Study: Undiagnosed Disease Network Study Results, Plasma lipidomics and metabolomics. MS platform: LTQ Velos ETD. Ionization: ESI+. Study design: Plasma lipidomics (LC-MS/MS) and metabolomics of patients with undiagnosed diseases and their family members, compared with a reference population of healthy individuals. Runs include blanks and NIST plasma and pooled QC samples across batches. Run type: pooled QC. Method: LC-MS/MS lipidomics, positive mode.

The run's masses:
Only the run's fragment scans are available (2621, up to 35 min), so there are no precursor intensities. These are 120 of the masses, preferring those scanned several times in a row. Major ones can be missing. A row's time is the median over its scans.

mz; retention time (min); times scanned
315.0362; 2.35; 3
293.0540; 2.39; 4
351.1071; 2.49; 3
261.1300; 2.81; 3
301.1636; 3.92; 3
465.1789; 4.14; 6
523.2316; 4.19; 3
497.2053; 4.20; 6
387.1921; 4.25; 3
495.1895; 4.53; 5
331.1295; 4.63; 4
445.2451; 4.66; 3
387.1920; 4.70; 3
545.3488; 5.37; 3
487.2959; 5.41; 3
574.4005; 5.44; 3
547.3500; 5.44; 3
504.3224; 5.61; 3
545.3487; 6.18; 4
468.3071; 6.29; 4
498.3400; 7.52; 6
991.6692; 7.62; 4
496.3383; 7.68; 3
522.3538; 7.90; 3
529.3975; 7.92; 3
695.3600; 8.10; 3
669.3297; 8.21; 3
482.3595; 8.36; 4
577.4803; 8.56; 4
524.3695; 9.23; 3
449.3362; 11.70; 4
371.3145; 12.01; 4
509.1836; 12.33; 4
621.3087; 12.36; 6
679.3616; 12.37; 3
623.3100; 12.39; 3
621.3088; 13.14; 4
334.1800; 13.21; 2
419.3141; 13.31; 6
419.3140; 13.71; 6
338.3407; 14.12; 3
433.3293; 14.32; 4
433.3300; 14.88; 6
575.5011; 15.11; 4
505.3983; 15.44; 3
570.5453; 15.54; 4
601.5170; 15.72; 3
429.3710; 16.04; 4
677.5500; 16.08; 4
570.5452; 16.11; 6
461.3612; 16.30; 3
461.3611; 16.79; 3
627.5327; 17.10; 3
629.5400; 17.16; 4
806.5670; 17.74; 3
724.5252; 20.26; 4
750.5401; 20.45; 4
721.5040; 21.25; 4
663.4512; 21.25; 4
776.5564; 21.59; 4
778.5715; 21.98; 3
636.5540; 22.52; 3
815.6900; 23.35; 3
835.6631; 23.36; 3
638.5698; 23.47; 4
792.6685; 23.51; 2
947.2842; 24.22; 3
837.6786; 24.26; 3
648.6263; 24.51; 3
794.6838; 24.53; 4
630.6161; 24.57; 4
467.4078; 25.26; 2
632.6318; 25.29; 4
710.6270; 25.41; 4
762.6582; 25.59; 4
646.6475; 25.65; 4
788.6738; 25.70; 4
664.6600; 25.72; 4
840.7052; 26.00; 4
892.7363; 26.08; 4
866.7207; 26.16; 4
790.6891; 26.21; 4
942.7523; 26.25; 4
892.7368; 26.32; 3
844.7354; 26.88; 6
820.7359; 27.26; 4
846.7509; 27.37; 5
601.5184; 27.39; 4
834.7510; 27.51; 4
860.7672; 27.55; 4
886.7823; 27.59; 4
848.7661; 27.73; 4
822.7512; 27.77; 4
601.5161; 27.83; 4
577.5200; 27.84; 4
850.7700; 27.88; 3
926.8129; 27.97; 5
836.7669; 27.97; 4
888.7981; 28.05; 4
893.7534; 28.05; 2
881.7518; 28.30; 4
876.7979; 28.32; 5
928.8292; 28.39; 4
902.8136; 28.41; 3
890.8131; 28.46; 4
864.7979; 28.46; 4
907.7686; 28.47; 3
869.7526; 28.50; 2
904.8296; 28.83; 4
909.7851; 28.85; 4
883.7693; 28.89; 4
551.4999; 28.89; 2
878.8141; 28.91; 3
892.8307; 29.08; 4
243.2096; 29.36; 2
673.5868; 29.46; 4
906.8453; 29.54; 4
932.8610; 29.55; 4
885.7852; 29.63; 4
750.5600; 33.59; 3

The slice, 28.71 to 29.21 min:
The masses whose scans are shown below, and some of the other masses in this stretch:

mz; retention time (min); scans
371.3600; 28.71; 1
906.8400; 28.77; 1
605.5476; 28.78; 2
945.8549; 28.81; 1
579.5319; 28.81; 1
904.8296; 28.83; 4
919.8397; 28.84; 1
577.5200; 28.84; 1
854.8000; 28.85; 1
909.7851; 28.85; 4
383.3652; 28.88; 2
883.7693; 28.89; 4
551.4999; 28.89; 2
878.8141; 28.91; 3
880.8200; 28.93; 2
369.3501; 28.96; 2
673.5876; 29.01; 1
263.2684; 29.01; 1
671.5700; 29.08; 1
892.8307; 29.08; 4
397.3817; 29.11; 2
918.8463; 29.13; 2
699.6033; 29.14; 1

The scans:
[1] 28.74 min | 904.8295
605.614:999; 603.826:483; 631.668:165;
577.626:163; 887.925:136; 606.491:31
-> Tentative composition C57H110NO6+.

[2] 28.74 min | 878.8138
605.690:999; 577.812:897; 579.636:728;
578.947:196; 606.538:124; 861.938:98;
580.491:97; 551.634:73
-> Tentative composition C55H108NO6+.

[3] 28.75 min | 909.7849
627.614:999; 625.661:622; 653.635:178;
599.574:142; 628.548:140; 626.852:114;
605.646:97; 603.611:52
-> Composition C57H106NaO6+; not identified further. A better scan would help confirm this.

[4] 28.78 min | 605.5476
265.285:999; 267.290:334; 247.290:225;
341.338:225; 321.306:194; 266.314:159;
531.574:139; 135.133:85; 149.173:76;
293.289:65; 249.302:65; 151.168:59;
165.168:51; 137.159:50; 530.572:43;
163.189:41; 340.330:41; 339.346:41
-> Tentative composition C39H73O4+. A better scan would help confirm this.

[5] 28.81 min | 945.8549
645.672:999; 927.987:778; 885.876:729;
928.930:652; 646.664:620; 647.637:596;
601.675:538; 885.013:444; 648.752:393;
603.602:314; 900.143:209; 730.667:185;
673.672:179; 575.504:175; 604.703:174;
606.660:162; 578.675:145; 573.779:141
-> Tentative composition C59H113N2O6+. Another ion of the same compound would help confirm this.

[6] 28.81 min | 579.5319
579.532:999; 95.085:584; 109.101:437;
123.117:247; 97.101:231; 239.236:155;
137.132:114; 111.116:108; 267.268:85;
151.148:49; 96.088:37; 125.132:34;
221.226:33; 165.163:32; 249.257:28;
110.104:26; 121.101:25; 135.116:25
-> Tentative composition C37H71O4+.
Peak assignments: 95.085: C7H11+; 97.101: C7H13+; 109.101: C8H13+; 111.116: C8H15+; 121.101: C9H13+; 123.117: C9H15+; 125.132: C9H17+; 135.116: C10H15+; 137.132: C10H17+; 151.148: C11H19+; 165.163: C12H21+; 221.226: C16H29+; 239.236: C16H31O+; 249.257: C18H33+; 267.268: C18H35O+; 579.532: C37H71O4+ precursor

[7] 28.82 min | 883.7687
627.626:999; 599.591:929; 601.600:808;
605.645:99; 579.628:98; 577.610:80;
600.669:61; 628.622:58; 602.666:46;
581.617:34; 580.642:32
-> Composition C55H104NaO6+; not identified further. A better scan would help confirm this.

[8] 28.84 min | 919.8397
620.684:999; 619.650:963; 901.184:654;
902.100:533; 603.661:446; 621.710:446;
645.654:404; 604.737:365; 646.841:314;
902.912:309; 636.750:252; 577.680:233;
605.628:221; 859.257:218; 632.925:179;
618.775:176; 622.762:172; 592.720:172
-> Tentative composition C57H111N2O6+. Another ion of the same compound would help confirm this.

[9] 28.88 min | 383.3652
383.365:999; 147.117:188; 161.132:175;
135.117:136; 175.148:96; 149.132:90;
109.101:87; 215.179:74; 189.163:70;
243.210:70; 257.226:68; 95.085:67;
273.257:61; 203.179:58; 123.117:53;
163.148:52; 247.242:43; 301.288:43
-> Composition C28H47+; not identified further. Estimated probability 1.00. Class: Steroids and steroid derivatives.
Peak assignments: 95.085: C7H11+; 109.101: C8H13+; 123.117: C9H15+; 135.117: C10H15+; 147.117: C11H15+; 149.132: C11H17+; 161.132: C12H17+; 163.148: C12H19+; 175.148: C13H19+; 189.163: C14H21+; 203.179: C15H23+; 215.179: C16H23+; 243.210: C18H27+; 247.242: C18H31+; 257.226: C19H29+; 273.257: C20H33+; 301.288: C22H37+; 383.365: C28H47+ precursor

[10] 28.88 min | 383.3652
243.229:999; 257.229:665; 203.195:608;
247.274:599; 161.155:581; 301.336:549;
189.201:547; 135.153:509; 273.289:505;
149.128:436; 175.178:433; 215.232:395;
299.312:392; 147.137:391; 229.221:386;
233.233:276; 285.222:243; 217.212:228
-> Composition C28H47+; not identified further. A better scan would help confirm this. Much of the strong signal is not assigned to this ion.

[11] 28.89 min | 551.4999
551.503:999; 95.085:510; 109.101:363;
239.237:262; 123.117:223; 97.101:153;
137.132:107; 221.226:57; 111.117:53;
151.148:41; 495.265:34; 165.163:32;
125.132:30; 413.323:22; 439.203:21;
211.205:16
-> Composition C35H67O4+; not identified further. Estimated probability 1.00. Class: Glycerolipids.
Peak assignments: 95.085: C7H11+; 97.101: C7H13+; 109.101: C8H13+; 111.117: C8H15+; 123.117: C9H15+; 125.132: C9H17+; 137.132: C10H17+; 151.148: C11H19+; 165.163: C12H21+; 221.226: C16H29+; 239.237: C16H31O+; 551.503: C35H67O4+ precursor

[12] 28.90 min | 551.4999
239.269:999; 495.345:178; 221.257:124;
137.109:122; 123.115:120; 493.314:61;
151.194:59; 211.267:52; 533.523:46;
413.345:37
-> Composition C35H67O4+; not identified further. A better scan would help confirm this.

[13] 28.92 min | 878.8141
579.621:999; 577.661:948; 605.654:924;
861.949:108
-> Composition C55H108NO6+; not identified further. A better scan would help confirm this.

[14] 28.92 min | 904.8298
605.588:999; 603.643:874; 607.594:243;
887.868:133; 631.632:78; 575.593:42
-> Tentative composition C57H110NO6+. A better scan would help confirm this.

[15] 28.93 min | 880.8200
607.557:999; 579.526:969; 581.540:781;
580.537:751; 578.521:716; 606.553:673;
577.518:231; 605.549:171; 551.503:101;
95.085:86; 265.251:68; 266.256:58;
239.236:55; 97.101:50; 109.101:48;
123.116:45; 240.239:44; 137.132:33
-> Composition C55H108NO6+; not identified further. The selected precursor is its M+2 isotope peak.

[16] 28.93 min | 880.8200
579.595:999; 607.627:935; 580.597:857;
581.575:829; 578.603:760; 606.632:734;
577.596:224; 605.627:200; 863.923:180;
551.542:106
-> Tentative composition C55H108NO6+. The selected precursor is its M+2 isotope peak.

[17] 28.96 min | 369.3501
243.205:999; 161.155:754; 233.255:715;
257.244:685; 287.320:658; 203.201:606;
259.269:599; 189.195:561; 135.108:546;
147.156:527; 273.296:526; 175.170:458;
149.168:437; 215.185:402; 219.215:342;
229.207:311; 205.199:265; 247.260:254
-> Composition C27H45+; not identified further. A better scan would help confirm this. Much of the strong signal is not assigned to this ion.

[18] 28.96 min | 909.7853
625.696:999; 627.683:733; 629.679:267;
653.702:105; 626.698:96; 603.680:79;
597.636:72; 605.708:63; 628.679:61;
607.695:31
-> Composition C57H106NaO6+; not identified further. A better scan would help confirm this.

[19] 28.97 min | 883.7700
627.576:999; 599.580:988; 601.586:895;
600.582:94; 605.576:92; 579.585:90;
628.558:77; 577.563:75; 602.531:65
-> Composition C55H104NaO6+; not identified further. A better scan would help confirm this.

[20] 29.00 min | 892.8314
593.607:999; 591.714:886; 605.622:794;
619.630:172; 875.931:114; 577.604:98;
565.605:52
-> Tentative composition C56H110NO6+. Estimated probability 0.64.
Peak assignments: 605.622: C41H81O2+

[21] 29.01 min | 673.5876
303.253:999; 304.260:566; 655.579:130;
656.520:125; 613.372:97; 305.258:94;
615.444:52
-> Composition C45H78NaO2+; not identified further. A better scan would help confirm this.

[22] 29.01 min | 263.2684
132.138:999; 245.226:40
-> Tentative composition C14H35N2O2+. Estimated probability 0.74.
Peak assignments: 132.138: C7H18NO+

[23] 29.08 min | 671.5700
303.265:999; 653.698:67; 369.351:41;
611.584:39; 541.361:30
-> Likely the lipid CE 18:2 (C45H76O2, [M+Na]+). A better scan would help confirm this. Estimated probability 0.71.
Peak assignments: 303.265: C19H36NaO+; 369.351: C27H45+

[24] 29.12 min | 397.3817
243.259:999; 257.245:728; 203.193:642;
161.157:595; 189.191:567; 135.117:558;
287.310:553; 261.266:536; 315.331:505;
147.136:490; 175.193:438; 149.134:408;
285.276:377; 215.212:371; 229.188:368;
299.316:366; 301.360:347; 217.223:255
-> Tentative composition C29H49+. A better scan would help confirm this. Much of the strong signal is not assigned to this ion.

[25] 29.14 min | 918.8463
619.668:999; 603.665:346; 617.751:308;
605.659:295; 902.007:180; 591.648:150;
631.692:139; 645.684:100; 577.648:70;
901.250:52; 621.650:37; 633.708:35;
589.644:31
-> Tentative composition C58H112NO6+.

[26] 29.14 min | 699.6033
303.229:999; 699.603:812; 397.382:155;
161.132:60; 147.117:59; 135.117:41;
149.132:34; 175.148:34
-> Likely SE 29:1/18:2, CCCCCC=CCC=CCCCCCCCC(=O)OC1CCC2(C)C(=CCC3C2CCC2(C)C(C(C)CCC(CC)C(C)C)CCC32)C1 or a close isomer (C47H80O2, [M+Na]+). Estimated probability 0.79. Class: Steroids and steroid derivatives.
Peak assignments: 135.117: C10H15+; 147.117: C11H15+; 161.132: C12H17+; 303.229: C18H32NaO2+; 397.382: C29H49+; 699.603: C47H80NaO2+ precursor

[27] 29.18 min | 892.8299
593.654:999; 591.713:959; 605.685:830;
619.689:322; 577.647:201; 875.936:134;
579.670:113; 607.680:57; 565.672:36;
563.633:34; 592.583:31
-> Tentative composition C56H110NO6+.

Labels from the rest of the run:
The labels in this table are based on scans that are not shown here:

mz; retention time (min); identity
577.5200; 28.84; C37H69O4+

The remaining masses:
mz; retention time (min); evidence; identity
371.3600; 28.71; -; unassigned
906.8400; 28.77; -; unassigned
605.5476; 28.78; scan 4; tentatively C39H73O4+
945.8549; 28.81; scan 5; tentatively C59H113N2O6+
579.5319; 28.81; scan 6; tentatively C37H71O4+
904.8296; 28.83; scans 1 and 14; tentatively C57H110NO6+
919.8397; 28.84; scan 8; tentatively C57H111N2O6+
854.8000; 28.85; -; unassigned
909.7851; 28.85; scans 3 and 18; probably C57H106NaO6+
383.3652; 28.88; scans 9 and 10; C28H47+
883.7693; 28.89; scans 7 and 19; probably C55H104NaO6+
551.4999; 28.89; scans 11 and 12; C35H67O4+
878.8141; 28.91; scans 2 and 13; tentatively C55H108NO6+
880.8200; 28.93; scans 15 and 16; perhaps an isotope peak of C55H108NO6+
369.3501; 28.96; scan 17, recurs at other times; probably C27H45+ (the spectrum may be mixed) (perhaps background, or a peak's tail)
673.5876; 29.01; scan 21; probably C45H78NaO2+
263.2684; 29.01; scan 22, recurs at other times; tentatively C14H35N2O2+ (perhaps background, or a peak's tail)
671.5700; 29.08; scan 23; likely CE 18:2, C45H76O2 [M+Na]+
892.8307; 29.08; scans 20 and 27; tentatively C56H110NO6+
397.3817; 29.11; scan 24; tentatively C29H49+ (the spectrum may be mixed)
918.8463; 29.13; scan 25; tentatively C58H112NO6+
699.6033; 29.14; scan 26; likely SE 29:1/18:2 or an isomer, C47H80O2 [M+Na]+